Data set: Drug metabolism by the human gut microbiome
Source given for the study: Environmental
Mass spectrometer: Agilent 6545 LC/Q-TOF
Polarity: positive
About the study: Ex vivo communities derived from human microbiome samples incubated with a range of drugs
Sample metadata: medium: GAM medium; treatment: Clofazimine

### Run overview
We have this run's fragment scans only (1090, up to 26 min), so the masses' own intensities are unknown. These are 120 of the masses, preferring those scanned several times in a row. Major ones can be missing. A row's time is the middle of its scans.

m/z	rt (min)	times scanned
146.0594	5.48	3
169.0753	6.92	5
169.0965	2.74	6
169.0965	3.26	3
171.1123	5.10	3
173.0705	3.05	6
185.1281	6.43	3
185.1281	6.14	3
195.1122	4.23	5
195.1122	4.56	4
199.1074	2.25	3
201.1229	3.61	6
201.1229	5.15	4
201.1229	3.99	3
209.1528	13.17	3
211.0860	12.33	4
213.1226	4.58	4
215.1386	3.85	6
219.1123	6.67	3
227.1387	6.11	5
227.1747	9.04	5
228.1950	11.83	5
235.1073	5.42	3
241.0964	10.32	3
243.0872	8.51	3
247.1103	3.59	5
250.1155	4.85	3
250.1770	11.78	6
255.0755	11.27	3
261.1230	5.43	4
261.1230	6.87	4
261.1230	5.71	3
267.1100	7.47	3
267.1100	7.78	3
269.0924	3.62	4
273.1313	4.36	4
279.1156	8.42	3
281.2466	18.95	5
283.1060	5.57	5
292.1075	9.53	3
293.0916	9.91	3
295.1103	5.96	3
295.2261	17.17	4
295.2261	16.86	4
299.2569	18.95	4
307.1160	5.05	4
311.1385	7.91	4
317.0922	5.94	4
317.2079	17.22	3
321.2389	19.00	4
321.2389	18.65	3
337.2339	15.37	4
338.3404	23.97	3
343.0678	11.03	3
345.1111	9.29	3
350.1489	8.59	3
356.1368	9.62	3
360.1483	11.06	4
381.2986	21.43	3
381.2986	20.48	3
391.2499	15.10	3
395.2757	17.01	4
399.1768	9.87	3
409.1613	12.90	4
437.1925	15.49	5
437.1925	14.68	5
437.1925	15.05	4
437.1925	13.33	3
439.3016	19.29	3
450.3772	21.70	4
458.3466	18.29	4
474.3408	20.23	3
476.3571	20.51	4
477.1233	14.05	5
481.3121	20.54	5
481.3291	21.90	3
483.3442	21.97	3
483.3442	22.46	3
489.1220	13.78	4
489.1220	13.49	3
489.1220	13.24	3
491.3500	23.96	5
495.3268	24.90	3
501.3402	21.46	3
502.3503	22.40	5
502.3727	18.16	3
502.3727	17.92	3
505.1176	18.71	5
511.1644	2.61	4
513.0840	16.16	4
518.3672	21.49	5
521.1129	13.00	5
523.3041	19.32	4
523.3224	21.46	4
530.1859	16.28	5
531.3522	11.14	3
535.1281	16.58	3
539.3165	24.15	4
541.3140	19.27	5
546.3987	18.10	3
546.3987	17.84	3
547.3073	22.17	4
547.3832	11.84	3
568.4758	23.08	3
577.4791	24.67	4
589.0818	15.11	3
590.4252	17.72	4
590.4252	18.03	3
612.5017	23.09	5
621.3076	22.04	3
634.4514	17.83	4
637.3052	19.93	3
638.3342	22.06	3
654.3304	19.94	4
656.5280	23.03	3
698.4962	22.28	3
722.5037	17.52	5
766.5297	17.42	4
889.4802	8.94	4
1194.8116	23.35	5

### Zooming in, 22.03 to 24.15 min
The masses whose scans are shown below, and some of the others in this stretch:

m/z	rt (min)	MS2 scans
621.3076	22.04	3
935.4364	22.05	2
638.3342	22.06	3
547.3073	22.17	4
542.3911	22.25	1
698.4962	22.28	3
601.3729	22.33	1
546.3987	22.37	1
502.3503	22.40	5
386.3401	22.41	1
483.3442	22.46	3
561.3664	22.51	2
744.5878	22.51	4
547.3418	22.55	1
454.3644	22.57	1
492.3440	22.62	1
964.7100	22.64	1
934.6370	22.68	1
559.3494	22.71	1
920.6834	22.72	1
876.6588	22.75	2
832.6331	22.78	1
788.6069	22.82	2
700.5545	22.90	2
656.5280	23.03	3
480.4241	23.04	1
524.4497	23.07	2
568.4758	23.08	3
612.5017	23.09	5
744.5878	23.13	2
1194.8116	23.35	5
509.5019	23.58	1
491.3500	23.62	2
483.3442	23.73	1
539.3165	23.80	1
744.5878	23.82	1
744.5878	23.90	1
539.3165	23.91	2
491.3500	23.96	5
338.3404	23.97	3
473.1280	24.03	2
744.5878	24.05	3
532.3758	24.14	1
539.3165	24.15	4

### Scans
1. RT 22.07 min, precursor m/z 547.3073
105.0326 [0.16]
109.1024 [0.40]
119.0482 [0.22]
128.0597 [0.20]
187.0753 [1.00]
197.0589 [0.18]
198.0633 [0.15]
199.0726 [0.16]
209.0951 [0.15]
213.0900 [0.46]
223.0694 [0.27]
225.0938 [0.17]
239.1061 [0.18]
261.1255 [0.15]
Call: Low-mass fragments fit 119.0482 C8H7O+, 105.0326 C7H5O+. Formula: undetermined. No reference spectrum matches.

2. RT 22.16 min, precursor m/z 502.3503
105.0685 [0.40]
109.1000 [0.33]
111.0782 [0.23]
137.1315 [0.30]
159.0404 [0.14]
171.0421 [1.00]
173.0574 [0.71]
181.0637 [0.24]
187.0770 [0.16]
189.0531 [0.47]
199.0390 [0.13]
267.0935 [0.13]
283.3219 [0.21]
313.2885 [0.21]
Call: Low-mass fragments fit 137.1315 C10H17+. Formula: undetermined. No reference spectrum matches.

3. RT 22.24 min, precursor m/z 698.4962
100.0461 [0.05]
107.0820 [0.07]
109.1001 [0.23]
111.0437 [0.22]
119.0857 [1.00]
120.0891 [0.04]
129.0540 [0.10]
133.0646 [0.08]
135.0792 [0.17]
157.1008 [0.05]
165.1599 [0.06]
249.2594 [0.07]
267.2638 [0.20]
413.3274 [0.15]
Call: Low-mass fragments fit 157.1008 C12H13+, 129.0540 C6H9O3+, 111.0437 C6H7O2+. Formula: undetermined. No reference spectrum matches.

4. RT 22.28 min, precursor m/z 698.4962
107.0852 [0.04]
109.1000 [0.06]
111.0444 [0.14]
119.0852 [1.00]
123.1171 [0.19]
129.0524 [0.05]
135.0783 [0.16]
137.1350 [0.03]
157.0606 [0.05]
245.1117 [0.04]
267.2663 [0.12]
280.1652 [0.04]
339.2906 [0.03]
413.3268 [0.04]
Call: Tentative composition C42H68NO7+. (p = 0.57).
Assigned peaks: 107.0852: C8H11+ | 109.1000: C8H13+ | 111.0444: C6H7O2+ | 119.0852: C9H11+ | 123.1171: C9H15+ | 267.2663: C18H35O+
Ranked candidates for C42H64O7 [M+NH4]+: CCCCCCCCCCCCCCCCCC(=O)OCC(O)C1OC(c2ccc(C)c(C)c2)OC2COC(c3ccc(C)c(C)c3)OC21: 0.10 | something else: 0.90

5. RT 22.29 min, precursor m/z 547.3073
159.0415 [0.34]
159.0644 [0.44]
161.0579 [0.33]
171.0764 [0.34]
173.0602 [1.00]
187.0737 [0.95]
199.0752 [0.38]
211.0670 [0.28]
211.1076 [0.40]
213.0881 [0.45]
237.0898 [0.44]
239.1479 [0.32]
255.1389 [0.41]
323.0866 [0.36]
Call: Low-mass fragments fit 159.0644 C7H11O4+. Formula: undetermined. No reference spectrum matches.

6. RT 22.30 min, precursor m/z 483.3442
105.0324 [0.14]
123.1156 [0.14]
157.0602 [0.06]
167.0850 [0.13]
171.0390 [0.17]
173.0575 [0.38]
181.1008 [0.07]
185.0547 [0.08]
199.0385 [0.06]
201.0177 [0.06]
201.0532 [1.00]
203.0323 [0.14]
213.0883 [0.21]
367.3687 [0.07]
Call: Composition C31H47O4+; not identified further. A better scan would help confirm this. (p = 0.91).
Assigned peaks: 105.0324: C7H5O+ | 123.1156: C9H15+ | 167.0850: C13H11+ | 181.1008: C14H13+ | 199.0385: C12H7O3+ | 201.0532: C12H9O3+ | 203.0323: C11H7O4+

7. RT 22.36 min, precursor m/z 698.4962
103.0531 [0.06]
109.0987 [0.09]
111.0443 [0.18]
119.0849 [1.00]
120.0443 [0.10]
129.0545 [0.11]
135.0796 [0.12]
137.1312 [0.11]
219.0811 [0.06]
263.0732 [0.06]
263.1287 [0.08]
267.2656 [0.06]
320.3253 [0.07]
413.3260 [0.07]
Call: Tentative composition C42H68NO7+. (p = 0.57).
Assigned peaks: 103.0531: C8H7+ | 111.0443: C6H7O2+ | 119.0849: C9H11+ | 120.0443: C7H6NO+ | 129.0545: C6H9O3+ | 135.0796: C9H11O+ | 137.1312: C10H17+

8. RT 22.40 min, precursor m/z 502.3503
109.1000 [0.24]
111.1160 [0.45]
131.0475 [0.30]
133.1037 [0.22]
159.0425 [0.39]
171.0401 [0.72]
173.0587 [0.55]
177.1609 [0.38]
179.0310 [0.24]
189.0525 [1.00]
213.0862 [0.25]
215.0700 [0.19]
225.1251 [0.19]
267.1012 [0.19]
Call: Low-mass fragments fit 111.1160 C8H15+. Formula: undetermined. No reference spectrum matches.

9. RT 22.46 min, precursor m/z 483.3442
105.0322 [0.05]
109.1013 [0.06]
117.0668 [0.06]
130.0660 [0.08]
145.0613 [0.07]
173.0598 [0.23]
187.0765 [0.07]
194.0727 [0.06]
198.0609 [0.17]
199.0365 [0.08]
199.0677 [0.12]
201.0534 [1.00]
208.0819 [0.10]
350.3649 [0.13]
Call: Low-mass fragments fit 109.1013 C8H13+. Formula: undetermined. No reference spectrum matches.

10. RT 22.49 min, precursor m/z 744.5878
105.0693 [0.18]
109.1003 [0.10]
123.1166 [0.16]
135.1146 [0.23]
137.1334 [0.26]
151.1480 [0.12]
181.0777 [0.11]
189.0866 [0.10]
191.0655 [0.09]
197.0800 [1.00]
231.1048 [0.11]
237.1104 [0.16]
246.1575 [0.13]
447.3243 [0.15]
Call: Likely formula C42H79O7P ([M+NH4]+, ion C42H83NO7P+). (p = 0.77).
Assigned peaks: 105.0693: C8H9+ | 109.1003: C8H13+ | 123.1166: C9H15+ | 151.1480: C11H19+ | 197.0800: C10H13O4+ | 237.1104: C13H17O4+

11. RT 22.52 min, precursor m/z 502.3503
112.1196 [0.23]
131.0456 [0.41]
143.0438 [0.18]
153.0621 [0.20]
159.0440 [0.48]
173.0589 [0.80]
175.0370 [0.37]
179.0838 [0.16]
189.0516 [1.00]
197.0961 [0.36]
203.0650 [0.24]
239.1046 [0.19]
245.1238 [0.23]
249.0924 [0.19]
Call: Formula: undetermined. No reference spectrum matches.

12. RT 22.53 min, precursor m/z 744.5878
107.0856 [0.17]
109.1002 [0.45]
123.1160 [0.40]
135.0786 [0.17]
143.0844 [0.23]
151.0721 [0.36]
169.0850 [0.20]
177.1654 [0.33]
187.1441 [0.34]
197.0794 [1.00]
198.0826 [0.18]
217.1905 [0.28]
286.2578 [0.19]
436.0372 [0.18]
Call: Tentative composition C42H83NO7P+.

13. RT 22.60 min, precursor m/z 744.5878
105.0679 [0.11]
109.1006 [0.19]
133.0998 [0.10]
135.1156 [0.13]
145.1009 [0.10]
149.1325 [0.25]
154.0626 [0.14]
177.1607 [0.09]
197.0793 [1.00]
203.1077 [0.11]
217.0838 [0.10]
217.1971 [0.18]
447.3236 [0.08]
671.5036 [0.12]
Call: Tentative composition C42H83NO7P+. (p = 0.57).
Assigned peaks: 109.1006: C8H13+ | 133.0998: C10H13+ | 135.1156: C10H15+ | 145.1009: C11H13+ | 149.1325: C11H17+ | 154.0626: C4H13NO3P+ | 197.0793: C10H13O4+

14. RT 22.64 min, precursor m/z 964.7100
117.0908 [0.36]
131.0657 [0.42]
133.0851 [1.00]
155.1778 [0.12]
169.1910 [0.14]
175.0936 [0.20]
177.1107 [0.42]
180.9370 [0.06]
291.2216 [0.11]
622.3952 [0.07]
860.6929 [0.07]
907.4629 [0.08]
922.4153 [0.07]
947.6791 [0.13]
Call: Low-mass fragments fit 133.0851 C6H13O3+, 117.0908 C6H13O2+. Formula: undetermined. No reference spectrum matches.

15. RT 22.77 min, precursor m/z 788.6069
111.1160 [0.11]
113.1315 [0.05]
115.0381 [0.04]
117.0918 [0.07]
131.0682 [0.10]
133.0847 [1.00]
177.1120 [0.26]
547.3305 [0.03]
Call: [M+NH4]+ of C40H82O13; a weak lead is CCCCCCCCCCCCCCCCOCCOCCOCCOCCOCCOCCOCCOCCOCCOCCOCCOCCO or something close to it. (p = 0.56). Likely class: Organooxygen compounds.
Assigned peaks: 111.1160: C8H15+ | 113.1315: C8H17+ | 115.0381: C5H7O3+ | 133.0847: C6H13O3+ | 177.1120: C8H17O4+

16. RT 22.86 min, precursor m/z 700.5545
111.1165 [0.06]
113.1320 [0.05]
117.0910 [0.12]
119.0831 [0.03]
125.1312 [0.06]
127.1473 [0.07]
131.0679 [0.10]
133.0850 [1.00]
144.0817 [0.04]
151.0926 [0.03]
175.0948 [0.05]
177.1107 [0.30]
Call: Likely formula C36H74O11 ([M+NH4]+, ion C36H78NO11+). (p = 0.97).
Assigned peaks: 111.1165: C8H15+ | 113.1320: C8H17+ | 117.0910: C6H13O2+ | 125.1312: C9H17+ | 127.1473: C9H19+ | 133.0850: C6H13O3+ | 175.0948: C8H15O4+ | 177.1107: C8H17O4+
Ranked candidates for C36H74O11 [M+NH4]+: CCCCCCCCCCCCCCCCOCCOCCOCCOCCOCCOCCOCCOCCOCCOCCO: 0.50 | something else: 0.50

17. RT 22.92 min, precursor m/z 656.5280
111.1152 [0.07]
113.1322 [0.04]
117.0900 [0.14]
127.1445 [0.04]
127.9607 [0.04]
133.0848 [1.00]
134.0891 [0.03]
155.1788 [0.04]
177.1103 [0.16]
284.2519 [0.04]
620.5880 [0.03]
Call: Tentative composition C34H74NO10+. A better scan would help confirm this. (p = 0.72).
Assigned peaks: 117.0900: C6H13O2+
Ranked candidates for C34H70O10 [M+NH4]+: CCCCCCCCCCCCCCCCOCCOCCOCCOCCOCCOCCOCCOCCOCCO: 0.10 | something else: 0.90

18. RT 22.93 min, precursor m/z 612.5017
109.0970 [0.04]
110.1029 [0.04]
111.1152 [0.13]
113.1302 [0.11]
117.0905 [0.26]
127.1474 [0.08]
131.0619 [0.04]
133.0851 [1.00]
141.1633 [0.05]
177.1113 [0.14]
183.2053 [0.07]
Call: Likely formula C32H66O9 ([M+NH4]+, ion C32H70NO9+). (p = 0.92).
Assigned peaks: 117.0905: C6H13O2+ | 127.1474: C9H19+ | 141.1633: C10H21+
Ranked candidates for C32H66O9 [M+NH4]+: CCCCCCCCCCCCCCCCOCCOCCOCCOCCOCCOCCOCCOCCO: 0.50 | something else: 0.50

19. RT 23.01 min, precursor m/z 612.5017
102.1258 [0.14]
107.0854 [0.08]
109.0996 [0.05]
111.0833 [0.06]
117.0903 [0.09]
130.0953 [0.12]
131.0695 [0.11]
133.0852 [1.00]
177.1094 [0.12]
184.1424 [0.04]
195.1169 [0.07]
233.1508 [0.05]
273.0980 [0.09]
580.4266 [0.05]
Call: [M+NH4]+ of C32H66O9; a weak lead is CCCCCCCCCCCCCCCCOCCOCCOCCOCCOCCOCCOCCOCCO or something close to it. (p = 0.51).
Assigned peaks: 107.0854: C8H11+ | 117.0903: C6H13O2+ | 131.0695: C6H11O3+ | 195.1169: C15H15+

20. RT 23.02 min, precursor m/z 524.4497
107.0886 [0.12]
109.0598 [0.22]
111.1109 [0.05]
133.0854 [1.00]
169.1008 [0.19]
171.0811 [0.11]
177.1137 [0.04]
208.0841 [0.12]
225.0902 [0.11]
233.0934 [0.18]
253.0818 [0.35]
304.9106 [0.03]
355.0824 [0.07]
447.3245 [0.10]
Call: Tentative composition C28H62NO7+. This spectrum alone may not be enough to confirm it.

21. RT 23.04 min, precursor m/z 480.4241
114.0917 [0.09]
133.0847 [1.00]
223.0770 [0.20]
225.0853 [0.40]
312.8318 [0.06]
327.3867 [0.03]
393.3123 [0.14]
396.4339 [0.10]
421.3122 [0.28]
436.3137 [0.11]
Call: Tentative composition C26H58NO6+.

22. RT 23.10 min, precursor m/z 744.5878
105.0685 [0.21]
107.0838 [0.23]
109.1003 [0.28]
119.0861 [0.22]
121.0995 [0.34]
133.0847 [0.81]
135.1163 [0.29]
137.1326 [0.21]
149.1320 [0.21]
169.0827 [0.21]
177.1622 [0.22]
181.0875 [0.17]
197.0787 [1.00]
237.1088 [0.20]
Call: Tentative composition C42H83NO7P+.

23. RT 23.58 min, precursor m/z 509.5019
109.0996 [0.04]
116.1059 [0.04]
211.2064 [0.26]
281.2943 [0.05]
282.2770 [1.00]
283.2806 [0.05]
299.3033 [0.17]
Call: Likely formula C32H64N2O2 ([M+H]+, ion C32H65N2O2+).

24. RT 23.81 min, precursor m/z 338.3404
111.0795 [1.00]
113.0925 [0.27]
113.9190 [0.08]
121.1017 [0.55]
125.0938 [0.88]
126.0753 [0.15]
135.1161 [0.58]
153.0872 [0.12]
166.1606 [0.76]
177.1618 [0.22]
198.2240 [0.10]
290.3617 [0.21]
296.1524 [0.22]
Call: Tentative composition C22H44NO+. A better scan would help confirm this.

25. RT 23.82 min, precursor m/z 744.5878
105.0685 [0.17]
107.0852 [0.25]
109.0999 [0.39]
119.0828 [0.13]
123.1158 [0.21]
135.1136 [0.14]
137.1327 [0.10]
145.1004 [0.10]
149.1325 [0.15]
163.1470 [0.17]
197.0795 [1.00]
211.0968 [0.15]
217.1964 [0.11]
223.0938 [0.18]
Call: Likely formula C42H79O7P ([M+NH4]+, ion C42H83NO7P+). (p = 0.78).
Assigned peaks: 105.0685: C8H9+ | 107.0852: C8H11+ | 109.0999: C8H13+ | 123.1158: C9H15+ | 137.1327: C10H17+ | 145.1004: C11H13+ | 149.1325: C11H17+ | 163.1470: C12H19+ | 197.0795: C10H13O4+

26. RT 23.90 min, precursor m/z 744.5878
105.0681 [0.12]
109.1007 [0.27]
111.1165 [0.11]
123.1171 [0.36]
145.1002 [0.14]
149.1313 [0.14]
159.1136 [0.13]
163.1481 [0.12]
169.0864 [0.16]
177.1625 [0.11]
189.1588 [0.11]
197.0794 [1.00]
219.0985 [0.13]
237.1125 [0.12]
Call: Likely formula C42H79O7P ([M+NH4]+, ion C42H83NO7P+). (p = 0.74).
Assigned peaks: 109.1007: C8H13+ | 111.1165: C8H15+ | 123.1171: C9H15+ | 145.1002: C11H13+ | 149.1313: C11H17+ | 163.1481: C12H19+ | 177.1625: C13H21+ | 197.0794: C10H13O4+

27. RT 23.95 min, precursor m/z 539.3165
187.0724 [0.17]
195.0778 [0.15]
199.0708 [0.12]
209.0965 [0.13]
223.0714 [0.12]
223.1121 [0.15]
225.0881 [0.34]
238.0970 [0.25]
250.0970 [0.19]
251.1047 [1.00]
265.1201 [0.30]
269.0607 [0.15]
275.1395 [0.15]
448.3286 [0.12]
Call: Formula: undetermined. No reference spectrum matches.

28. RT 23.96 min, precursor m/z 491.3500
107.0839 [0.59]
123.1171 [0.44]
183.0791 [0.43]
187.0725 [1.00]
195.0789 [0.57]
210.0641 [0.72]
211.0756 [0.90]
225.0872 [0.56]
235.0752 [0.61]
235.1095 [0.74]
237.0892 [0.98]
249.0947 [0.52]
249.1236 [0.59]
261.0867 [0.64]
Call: Formula: undetermined. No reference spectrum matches.

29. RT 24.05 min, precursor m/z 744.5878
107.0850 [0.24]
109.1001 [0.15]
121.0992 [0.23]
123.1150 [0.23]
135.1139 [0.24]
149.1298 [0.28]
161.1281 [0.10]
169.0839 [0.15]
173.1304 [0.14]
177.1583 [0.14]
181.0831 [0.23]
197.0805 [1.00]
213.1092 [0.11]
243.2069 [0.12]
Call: A weak lead: PA O-39:3, C42H79O7P, [M+NH4]+.

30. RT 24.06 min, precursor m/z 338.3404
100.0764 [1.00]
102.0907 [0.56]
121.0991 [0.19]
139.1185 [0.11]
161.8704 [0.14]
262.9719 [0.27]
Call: Composition C22H44NO+; not identified further. A better scan would help confirm this.

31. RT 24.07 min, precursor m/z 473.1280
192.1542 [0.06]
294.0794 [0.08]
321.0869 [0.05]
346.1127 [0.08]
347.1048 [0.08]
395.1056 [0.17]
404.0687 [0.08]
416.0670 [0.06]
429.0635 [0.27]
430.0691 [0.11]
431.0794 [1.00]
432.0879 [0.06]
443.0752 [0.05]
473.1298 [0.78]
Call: Likely formula C27H22Cl2N4 ([M+H]+, ion C27H23Cl2N4+). (p = 0.97).
Assigned peaks: 347.1048: C20H16ClN4+ | 404.0687: C23H16Cl2N3+ loss of C4H7N | 431.0794: C24H17Cl2N4+ loss of C3H6 | 473.1298: precursor

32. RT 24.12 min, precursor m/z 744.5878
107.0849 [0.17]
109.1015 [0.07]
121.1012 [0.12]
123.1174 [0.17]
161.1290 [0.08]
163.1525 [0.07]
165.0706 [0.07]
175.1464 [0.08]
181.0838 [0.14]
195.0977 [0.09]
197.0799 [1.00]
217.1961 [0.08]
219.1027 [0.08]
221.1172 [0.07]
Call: Tentative composition C42H83NO7P+. (p = 0.69).
Assigned peaks: 107.0849: C8H11+ | 109.1015: C8H13+ | 121.1012: C9H13+ | 197.0799: C10H13O4+ | 221.1172: C13H17O3+

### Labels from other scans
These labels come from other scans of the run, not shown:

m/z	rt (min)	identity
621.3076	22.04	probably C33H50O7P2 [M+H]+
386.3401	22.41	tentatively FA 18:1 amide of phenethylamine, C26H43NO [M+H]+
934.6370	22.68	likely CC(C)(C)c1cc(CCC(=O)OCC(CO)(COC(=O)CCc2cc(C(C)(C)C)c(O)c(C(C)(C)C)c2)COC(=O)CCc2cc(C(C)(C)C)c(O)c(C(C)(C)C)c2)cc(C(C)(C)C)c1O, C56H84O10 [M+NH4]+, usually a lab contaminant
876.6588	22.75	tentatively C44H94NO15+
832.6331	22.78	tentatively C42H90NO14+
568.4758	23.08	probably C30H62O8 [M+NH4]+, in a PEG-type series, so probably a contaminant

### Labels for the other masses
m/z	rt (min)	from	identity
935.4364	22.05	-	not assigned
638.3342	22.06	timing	probably [M+NH4]+ of the molecule that gives 621.3076 (C33H50O7P2)
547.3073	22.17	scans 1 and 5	not assigned
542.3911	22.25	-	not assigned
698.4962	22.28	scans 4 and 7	tentatively C42H68NO7+
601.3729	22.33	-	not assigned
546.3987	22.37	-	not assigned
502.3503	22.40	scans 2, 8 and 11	not assigned
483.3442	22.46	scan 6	probably C31H47O4+
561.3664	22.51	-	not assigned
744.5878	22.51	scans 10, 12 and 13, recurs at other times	probably C42H79O7P [M+NH4]+ (perhaps background, or a peak's tail)
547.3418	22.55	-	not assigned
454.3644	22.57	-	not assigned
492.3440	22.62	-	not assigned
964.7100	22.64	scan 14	not assigned
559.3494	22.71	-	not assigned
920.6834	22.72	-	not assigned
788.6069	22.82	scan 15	tentatively CCCCCCCCCCCCCCCCOCCOCCOCCOCCOCCOCCOCCOCCOCCOCCOCCOCCO or an isomer, C40H82O13 [M+NH4]+, usually a lab contaminant
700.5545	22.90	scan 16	probably C36H74O11 [M+NH4]+, in a PEG-type series, so probably a contaminant
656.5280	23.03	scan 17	tentatively C34H74NO10+, in a PEG-type series, so probably a contaminant
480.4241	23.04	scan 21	tentatively C26H58NO6+, in a PEG-type series, so probably a contaminant
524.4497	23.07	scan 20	tentatively C28H62NO7+, in a PEG-type series, so probably a contaminant
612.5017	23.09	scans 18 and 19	tentatively CCCCCCCCCCCCCCCCOCCOCCOCCOCCOCCOCCOCCOCCO or an isomer, C32H66O9 [M+NH4]+, usually a lab contaminant
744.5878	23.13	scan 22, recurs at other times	tentatively C42H83NO7P+ (perhaps background, or a peak's tail)
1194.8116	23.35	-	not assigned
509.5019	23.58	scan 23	probably C32H64N2O2 [M+H]+
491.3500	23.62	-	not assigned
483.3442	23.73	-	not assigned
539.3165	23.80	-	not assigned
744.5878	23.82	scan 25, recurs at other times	probably C42H79O7P [M+NH4]+ (perhaps background, or a peak's tail)
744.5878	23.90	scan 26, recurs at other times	probably C42H79O7P [M+NH4]+ (perhaps background, or a peak's tail)
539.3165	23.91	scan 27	not assigned
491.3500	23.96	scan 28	not assigned
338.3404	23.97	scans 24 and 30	tentatively C22H44NO+
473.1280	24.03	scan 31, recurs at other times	probably C27H22Cl2N4 [M+H]+ (perhaps background, or a peak's tail)
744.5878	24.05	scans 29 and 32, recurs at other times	tentatively PA O-39:3, C42H79O7P [M+NH4]+ (perhaps background, or a peak's tail)
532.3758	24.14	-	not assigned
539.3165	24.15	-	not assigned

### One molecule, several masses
- At 22.04 min, 2 masses probably come from one molecule, C33H50O7P2: 621.3076 [M+H]+ and 638.3342 [M+NH4]+.